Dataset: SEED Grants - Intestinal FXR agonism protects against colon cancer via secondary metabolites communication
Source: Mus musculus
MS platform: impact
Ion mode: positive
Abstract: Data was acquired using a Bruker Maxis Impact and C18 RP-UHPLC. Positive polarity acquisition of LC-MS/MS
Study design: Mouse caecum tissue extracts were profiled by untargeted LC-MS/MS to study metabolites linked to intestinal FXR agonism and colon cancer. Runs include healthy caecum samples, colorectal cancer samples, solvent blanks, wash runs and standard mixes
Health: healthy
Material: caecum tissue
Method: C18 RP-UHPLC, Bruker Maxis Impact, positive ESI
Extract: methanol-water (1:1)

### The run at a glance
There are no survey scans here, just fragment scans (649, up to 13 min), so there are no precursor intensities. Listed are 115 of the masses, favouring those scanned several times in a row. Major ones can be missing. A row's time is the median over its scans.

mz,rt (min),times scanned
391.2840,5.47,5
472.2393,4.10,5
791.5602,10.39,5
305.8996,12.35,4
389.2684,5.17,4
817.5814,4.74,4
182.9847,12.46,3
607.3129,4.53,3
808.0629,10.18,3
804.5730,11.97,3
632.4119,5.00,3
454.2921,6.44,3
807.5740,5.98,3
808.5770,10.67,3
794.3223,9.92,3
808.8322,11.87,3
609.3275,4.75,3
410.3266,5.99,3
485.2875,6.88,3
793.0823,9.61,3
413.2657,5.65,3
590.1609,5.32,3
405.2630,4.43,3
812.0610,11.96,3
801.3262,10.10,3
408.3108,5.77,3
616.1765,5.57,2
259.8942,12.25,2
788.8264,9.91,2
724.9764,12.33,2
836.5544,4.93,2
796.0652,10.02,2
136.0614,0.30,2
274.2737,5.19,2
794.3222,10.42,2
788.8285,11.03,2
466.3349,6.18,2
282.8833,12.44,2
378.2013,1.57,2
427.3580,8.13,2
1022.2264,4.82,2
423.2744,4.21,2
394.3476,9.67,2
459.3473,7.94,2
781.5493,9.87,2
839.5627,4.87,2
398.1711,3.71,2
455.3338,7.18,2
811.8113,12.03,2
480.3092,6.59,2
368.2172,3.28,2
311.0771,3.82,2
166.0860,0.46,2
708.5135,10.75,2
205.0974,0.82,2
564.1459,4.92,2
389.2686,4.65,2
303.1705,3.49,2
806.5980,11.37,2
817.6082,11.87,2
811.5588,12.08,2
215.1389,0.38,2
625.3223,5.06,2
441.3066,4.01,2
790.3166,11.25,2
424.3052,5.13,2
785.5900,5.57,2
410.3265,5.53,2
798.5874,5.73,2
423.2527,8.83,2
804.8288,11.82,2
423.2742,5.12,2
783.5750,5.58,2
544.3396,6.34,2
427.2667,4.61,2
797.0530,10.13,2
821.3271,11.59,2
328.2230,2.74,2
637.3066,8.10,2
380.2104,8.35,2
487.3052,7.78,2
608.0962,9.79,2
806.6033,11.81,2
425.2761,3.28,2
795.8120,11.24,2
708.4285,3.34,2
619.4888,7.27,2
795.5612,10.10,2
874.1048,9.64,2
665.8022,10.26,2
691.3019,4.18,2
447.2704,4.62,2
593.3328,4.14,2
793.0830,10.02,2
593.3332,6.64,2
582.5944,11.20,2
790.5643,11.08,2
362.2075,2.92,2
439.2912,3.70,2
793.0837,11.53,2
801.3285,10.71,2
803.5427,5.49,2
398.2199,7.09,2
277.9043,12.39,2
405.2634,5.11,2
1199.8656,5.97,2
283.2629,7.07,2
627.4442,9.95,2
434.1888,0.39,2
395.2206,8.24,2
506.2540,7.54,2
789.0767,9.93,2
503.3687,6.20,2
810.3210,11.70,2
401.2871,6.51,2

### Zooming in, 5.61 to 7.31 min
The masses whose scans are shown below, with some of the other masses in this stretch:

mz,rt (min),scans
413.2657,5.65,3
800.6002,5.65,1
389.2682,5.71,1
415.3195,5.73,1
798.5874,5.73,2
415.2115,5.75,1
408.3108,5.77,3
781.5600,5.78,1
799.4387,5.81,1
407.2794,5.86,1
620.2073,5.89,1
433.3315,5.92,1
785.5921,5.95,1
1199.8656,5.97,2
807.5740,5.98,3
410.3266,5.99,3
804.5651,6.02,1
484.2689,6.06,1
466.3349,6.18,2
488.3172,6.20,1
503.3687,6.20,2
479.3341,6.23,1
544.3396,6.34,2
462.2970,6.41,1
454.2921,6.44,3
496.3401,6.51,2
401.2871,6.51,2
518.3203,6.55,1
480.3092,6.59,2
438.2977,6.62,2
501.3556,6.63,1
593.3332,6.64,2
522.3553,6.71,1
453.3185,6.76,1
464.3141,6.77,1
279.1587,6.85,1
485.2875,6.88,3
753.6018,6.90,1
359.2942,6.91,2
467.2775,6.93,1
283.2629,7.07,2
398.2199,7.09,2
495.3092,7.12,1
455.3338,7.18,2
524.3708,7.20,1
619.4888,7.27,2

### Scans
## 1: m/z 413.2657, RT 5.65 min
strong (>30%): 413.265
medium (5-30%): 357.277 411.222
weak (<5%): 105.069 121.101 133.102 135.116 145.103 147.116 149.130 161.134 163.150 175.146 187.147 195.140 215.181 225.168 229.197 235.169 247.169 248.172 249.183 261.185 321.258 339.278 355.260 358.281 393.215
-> Likely formula C24H38O4 ([M+Na]+, ion C24H38NaO4+). (p = 0.87). Likely class: Steroids and steroid derivatives.
Assigned peaks:
105.069 C8H9+
121.101 C9H13+
133.102 C10H13+
135.116 C10H15+
147.116 C11H15+
235.169 C15H23O2+
247.169 C16H23O2+
261.185 C17H25O2+
321.258 C24H33+
355.260 C22H36NaO2+ (loss of C2H2O2)
413.265 precursor
Ranked candidates for C24H38O4 [M+Na]+:
12-Ketolithocholic acid, CC(CCC(=O)O)C1CCC2C3CCC4CC(O)CCC4(C)C3CC(=O)C12C (0.28)
Apocholic acid, CC(CCC(=O)O)C1CCC2=C3CCC4CC(O)CCC4(C)C3CC(O)C21C (0.13)
3beta,12alpha-Dihydroxychol-5-en-24-oic Acid, CC(CCC(=O)O)C1CCC2C3CC=C4CC(O)CCC4(C)C3CC(O)C12C (0.05)
none of these (0.54)

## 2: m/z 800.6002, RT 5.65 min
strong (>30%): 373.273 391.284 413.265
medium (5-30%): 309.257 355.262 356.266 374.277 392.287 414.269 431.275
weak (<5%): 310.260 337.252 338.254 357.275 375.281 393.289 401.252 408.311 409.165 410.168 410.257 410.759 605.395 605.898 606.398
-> Ion formula probably C44H78N7O6+. This ion alone may not settle the call. (p = 0.61).
Assigned peaks:
309.257 C23H33+
355.262 C24H35O2+
373.273 C24H37O3+
413.265 C22H33N6O2+
431.275 C22H35N6O3+

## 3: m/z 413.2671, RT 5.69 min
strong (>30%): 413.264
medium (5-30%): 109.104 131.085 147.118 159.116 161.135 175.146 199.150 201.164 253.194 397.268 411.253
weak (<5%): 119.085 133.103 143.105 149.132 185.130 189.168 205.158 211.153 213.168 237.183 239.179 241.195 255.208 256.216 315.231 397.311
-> Ion formula probably C24H38NaO4+. This scan alone may not settle the call.

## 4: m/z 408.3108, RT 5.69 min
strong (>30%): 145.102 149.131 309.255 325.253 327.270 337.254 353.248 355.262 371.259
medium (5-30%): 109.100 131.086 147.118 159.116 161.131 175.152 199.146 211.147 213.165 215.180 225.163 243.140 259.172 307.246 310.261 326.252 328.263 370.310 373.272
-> The ion is C24H42NO4+. This scan alone may not settle the call.

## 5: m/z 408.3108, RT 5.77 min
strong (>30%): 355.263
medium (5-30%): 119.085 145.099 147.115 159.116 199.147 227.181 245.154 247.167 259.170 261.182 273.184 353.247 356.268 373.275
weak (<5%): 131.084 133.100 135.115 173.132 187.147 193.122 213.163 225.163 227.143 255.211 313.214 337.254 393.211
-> Likely formula C24H38O4 ([M+NH4]+, ion C24H42NO4+). (p = 0.84). Likely class: Steroids and steroid derivatives. This scan alone may not settle the call.
Assigned peaks:
119.085 C9H11+
159.116 C12H15+
193.122 C12H17O2+
199.147 C15H19+
213.163 C16H21+
355.263 C24H35O2+ (loss of 2 H2O + NH3)
Ranked candidates:
7alpha-hydroxy-3-oxo-5beta-cholan-24-oate, CC(CCC(=O)O)C1CCC2C3C(O)CC4CC(=O)CCC4(C)C3CCC12C as [M+NH4]+ (0.25)
3a,7k-chenodeoxy-cholic-acid, CC(CCC(=O)O)C1CCC2C3C(=O)CC4CC(O)CCC4(C)C3CCC12C as [M+NH4]+ (0.11)
12alpha-hydroxy-3-oxo-5beta-cholan-24-oate, CC(CCC(=O)O)C1CCC2C3CCC4CC(=O)CCC4(C)C3CC(O)C12C as [M+NH4]+ (0.09)
CC(CCC(=O)O)C1CCC2C3C(O)CC4CC(N)CCC4(C)C3CC(O)C12C as [M+H]+ (0.05)
12-Ketolithocholic acid, CC(CCC(=O)O)C1CCC2C3CCC4CC(O)CCC4(C)C3CC(=O)C12C as [M+NH4]+ (0.03)
none of these (0.47)

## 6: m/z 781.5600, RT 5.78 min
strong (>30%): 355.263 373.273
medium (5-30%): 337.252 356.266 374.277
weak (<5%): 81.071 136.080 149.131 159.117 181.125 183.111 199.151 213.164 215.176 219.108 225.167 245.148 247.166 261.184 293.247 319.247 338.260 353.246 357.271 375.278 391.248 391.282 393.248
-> Comes out with scan 5, and together they fit one molecule, C24H38O4, as [M+NH4]+ there and [2M+H]+ here. So this ion is probably C48H77O8+.
Assigned peaks:
337.252 C24H33O+
355.263 C24H35O2+
373.273 C24H37O3+

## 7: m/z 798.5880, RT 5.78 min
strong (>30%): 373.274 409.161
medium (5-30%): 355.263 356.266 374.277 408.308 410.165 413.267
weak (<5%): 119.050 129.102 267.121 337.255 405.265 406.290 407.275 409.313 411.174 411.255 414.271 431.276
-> Elutes with scan 5, and together they fit one molecule, C24H38O4, as [M+NH4]+ there and [2M+NH4]+ here. The ion is then C48H80NO8+.

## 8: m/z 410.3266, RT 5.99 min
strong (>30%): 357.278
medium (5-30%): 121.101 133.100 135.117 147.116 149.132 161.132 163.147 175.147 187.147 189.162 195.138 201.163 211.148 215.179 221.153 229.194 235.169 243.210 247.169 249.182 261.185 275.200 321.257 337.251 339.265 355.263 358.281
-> Likely ChenoDeoxyCholic acid, CC(CCC(=O)O)C1CCC2C3C(O)CC4CC(O)CCC4(C)C3CCC12C or a close isomer (C24H40O4, [M+NH4]+). (p = 0.81).
Assigned peaks:
121.101 C9H13+
133.100 C10H13+
135.117 C10H15+
147.116 C11H15+
149.132 C11H17+
161.132 C12H17+
163.147 C12H19+
187.147 C14H19+
189.162 C14H21+
195.138 C12H19O2+
201.163 C15H21+
211.148 C16H19+
215.179 C16H23+
221.153 C14H21O2+
235.169 C15H23O2+
321.257 C24H33+
357.278 C24H37O2+ (loss of 2 H2O + NH3)

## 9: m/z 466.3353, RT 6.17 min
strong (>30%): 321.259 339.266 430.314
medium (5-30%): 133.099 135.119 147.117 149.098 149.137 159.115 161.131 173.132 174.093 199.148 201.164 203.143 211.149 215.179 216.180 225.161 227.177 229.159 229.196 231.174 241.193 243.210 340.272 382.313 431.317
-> Tentatively CSCCNC(=O)CCC(C)C1CCC2C3CCC4CC(O)CCC4(C)C3CC(O)C12C (C27H47NO3S, [M+H]+). (p = 0.53). Likely class: Steroids and steroid derivatives.
Assigned peaks:
147.117 C11H15+
149.098 C7H17OS+
173.132 C13H17+
174.093 C8H16NOS+
199.148 C15H19+
201.164 C15H21+
203.143 C14H19O+
215.179 C16H23+
229.159 C16H21O+
231.174 C16H23O+
243.210 C18H27+
339.266 C24H35O+
382.313 C23H44NOS+ (loss of C4H4O2)
430.314 C27H44NOS+ (loss of 2 H2O)
Ranked candidates for C27H47NO3S [M+H]+:
CSCCNC(=O)CCC(C)C1CCC2C3CCC4CC(O)CCC4(C)C3CC(O)C12C (0.53)
CSCCNC(=O)CCC(C)C1CCC2C3C(O)CC4CC(O)CCC4(C)C3CCC12C (0.06)
none of these (0.41)

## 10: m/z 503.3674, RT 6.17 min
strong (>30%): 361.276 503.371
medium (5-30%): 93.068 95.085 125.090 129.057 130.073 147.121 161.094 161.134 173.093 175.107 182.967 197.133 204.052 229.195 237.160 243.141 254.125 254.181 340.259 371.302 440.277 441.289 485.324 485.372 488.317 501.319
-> By mass alone: 95.085 C7H11+.

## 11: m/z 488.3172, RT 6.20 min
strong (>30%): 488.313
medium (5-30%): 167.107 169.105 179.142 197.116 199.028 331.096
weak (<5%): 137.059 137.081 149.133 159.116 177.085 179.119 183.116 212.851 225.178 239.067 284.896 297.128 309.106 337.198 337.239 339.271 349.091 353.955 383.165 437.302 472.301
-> Appears at about the same time as scan 9, and the two masses fit one molecule, C27H47NO3S, as [M+H]+ there and [M+Na]+ here. That would make the ion C27H47NNaO3S+.

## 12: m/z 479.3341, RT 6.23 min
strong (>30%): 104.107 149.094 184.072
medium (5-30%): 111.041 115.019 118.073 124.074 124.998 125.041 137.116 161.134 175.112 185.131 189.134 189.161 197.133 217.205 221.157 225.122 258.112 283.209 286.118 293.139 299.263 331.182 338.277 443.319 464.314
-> By mass alone: 104.107 C5H14NO+.

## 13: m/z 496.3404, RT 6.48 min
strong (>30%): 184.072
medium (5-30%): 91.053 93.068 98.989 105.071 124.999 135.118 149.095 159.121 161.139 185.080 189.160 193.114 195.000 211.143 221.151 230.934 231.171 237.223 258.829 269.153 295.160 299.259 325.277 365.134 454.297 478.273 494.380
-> Ion formula probably C24H51NO7P+. (p = 0.54).
Assigned peaks:
91.053 C7H7+
124.999 C2H6O4P+
149.095 C10H13O+
184.072 C5H15NO4P+
185.080 C9H13O4+
269.153 C18H21O2+
299.259 C21H33N+•

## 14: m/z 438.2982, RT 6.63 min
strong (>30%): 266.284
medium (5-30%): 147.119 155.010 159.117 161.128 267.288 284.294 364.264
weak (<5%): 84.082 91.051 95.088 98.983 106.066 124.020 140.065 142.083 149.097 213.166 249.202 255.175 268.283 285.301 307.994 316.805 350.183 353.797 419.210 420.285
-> Probably LPE O-16:1, C21H44NO6P, as [M+H]+. This scan alone may not settle the call. (p = 0.71).
Assigned peaks:
155.010 C3H8O5P+
159.117 C12H15+
266.284 C18H36N+
284.294 C18H38NO+

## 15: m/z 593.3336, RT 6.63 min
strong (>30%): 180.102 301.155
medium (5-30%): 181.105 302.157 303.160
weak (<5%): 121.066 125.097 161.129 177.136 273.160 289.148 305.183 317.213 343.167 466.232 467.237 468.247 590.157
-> The ion is C33H45N4O6+.

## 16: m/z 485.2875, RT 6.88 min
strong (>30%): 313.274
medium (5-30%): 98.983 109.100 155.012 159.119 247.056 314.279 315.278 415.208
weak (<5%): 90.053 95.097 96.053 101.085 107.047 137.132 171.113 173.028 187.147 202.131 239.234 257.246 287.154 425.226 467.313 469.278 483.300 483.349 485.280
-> Probably LPG 16:0, C22H45O9P, as [M+H]+. (p = 0.76).
Assigned peaks:
109.100 C8H13+
313.274 C19H37O3+
415.208 C17H36O9P+ (loss of C5H10)
485.280 precursor

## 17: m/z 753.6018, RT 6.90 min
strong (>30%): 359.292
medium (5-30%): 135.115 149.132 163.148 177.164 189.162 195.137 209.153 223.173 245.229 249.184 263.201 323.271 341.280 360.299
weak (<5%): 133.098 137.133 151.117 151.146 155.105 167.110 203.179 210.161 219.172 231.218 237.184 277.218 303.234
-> The ion is C48H81O6+. (p = 1.00). Likely class: Steroids and steroid derivatives.
Assigned peaks:
149.132 C11H17+
163.148 C12H19+
177.164 C13H21+
195.137 C12H19O2+
203.179 C15H23+
209.153 C13H21O2+
249.184 C16H25O2+
263.201 C17H27O2+
359.292 C24H39O2+

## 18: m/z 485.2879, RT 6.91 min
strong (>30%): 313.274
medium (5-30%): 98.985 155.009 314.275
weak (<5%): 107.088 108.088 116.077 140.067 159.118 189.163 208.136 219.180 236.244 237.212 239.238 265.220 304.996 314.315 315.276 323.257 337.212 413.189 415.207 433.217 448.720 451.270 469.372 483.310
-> Probably LPG 16:0, C22H45O9P, as [M+H]+. This scan alone may not settle the call. (p = 0.71).
Assigned peaks:
313.274 C19H37O3+

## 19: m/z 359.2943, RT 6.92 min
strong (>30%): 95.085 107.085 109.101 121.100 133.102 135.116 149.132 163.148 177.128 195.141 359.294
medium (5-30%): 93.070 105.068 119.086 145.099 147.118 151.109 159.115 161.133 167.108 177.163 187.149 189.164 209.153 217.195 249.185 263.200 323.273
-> [M+H-H2O]+ of C24H40O3; a weak lead is Lithocholic acid, CC(CCC(=O)O)C1CCC2C3CCC4CC(O)CCC4(C)C3CCC12C or something close to it. (p = 0.53). Likely class: Steroids and steroid derivatives.
Assigned peaks:
93.070 C7H9+
95.085 C7H11+
107.085 C8H11+
109.101 C8H13+
119.086 C9H11+
121.100 C9H13+
133.102 C10H13+
135.116 C10H15+
149.132 C11H17+
159.115 C12H15+
163.148 C12H19+
177.128 C12H17O+
177.163 C13H21+
209.153 C13H21O2+
217.195 C16H25+
249.185 C16H25O2+
263.200 C17H27O2+ (loss of C7H12)
323.273 C24H35+ (loss of 2 H2O)
359.294 precursor
Ranked candidates for C24H40O3 [M+H-H2O]+:
Lithocholic acid, CC(CCC(=O)O)C1CCC2C3CCC4CC(O)CCC4(C)C3CCC12C (0.47)
CC(CCC(=O)O)C1CCC2C3CCC4CCCC(O)C4(C)C3CCC12C (0.04)
CC(CCC1CCC2C3CCC4CC(O)CCC4(C)C3CCC12C)C(=O)O (0.03)
none of these (0.46)

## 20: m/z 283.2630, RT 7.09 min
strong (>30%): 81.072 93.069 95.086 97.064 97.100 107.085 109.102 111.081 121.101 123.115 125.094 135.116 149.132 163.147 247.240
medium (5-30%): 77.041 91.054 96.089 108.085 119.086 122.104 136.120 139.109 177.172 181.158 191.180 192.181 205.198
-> Likely formula C18H34O2 ([M+H]+, ion C18H35O2+). (p = 0.85).
Assigned peaks:
91.054 C7H7+
93.069 C7H9+
95.086 C7H11+
97.064 C6H9O+
107.085 C8H11+
109.102 C8H13+
111.081 C7H11O+
119.086 C9H11+
121.101 C9H13+
135.116 C10H15+
149.132 C11H17+
181.158 C12H21O+

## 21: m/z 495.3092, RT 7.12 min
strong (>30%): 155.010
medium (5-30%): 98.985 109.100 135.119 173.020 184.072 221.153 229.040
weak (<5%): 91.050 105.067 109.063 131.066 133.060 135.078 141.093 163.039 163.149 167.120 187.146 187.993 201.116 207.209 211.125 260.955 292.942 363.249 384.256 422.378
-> Ion formula probably C24H48O8P+. This scan alone may not settle the call. (p = 0.82).
Assigned peaks:
109.100 C8H13+
155.010 C3H8O5P+
173.020 C3H10O6P+
221.153 C14H21O2+

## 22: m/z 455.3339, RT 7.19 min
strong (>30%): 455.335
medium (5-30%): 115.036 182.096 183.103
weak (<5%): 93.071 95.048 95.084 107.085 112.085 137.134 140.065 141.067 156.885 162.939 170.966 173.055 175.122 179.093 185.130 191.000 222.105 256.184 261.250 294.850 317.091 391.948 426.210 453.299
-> Ion formula probably C24H48NaO6+. This scan alone may not settle the call.

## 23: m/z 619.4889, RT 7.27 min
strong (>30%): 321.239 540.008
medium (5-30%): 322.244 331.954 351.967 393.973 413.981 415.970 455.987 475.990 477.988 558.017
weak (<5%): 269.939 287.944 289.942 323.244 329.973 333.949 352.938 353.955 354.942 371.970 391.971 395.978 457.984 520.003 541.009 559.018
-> The ion is C36H68NaO6+. Some main peaks are unassigned, so the spectrum may be mixed.

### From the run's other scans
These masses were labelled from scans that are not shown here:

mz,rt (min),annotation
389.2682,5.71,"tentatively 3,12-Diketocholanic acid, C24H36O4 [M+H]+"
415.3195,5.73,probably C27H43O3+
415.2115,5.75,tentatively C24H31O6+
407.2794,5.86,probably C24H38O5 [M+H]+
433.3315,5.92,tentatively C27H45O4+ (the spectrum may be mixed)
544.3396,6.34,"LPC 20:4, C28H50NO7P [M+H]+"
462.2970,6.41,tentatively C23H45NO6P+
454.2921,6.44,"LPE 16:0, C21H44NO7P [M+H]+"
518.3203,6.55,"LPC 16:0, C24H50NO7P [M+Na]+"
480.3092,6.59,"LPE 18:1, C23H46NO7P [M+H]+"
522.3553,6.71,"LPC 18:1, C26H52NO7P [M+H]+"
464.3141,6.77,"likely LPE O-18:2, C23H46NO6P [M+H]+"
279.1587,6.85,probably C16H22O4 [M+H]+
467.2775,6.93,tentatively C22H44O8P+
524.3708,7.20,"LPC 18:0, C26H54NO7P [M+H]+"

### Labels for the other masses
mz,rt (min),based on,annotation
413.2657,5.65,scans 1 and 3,probably C24H38O4 [M+Na]+
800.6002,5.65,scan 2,tentatively C44H78N7O6+
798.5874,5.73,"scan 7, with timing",probably [2M+NH4]+ of the molecule that gives 408.3108 (C24H38O4)
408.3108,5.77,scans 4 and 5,probably C24H38O4 [M+NH4]+
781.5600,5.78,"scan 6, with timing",probably [2M+H]+ of the molecule that gives 408.3108 (C24H38O4)
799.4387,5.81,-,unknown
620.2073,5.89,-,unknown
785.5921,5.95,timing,probably [2M+H]+ of the molecule that gives 410.3266 (likely ChenoDeoxyCholic acid or an isomer)
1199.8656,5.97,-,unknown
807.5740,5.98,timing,probably [2M+Na]+ of the molecule that gives 410.3266 (likely ChenoDeoxyCholic acid or an isomer)
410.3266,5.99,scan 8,"likely ChenoDeoxyCholic acid or an isomer, C24H40O4 [M+NH4]+"
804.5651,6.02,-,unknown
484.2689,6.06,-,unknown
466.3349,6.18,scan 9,"tentatively CSCCNC(=O)CCC(C)C1CCC2C3CCC4CC(O)CCC4(C)C3CC(O)C12C, C27H47NO3S [M+H]+"
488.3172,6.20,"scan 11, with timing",probably [M+Na]+ of the molecule that gives 466.3349 (C27H47NO3S)
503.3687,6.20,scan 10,unknown
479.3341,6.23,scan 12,unknown
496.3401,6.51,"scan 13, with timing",probably [M+H]+ of the molecule that gives 518.3203 (LPC 16:0)
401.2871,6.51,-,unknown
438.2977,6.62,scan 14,"likely LPE O-16:1, C21H44NO6P [M+H]+"
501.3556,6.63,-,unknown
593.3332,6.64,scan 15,probably C33H45N4O6+
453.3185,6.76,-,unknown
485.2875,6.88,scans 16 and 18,"likely LPG 16:0, C22H45O9P [M+H]+"
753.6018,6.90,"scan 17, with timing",probably [2M+H]+ of the molecule that gives 359.2942 (tentatively Lithocholic acid or an isomer)
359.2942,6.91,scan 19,"tentatively Lithocholic acid or an isomer, C24H40O3 [M+H-H2O]+"
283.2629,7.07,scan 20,probably C18H34O2 [M+H]+
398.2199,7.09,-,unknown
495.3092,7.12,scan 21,tentatively C24H48O8P+
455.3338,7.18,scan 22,tentatively C24H48NaO6+
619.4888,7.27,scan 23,probably C36H68NaO6+ (the spectrum may be mixed)

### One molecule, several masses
- At 5.77 min, 3 masses probably come from one molecule, C24H38O4: 408.3108 [M+NH4]+, 781.5600 [2M+H]+ and 798.5874 [2M+NH4]+.
- At 5.99 min, 3 masses probably come from one molecule, likely ChenoDeoxyCholic acid or an isomer (C24H40O4): 410.3266 [M+NH4]+, 785.5921 [2M+H]+ and 807.5740 [2M+Na]+.
- At 6.18 min, 2 masses probably come from one molecule, tentatively CSCCNC(=O)CCC(C)C1CCC2C3CCC4CC(O)CCC4(C)C3CC(O)C12C (C27H47NO3S): 466.3349 [M+H]+ and 488.3172 [M+Na]+.
- At 6.55 min, 2 masses probably come from one molecule, LPC 16:0 (C24H50NO7P): 518.3203 [M+Na]+ and 496.3401 [M+H]+.
- At 6.91 min, 2 masses probably come from one molecule, tentatively Lithocholic acid or an isomer (C24H40O3): 359.2942 [M+H-H2O]+ and 753.6018 [2M+H]+.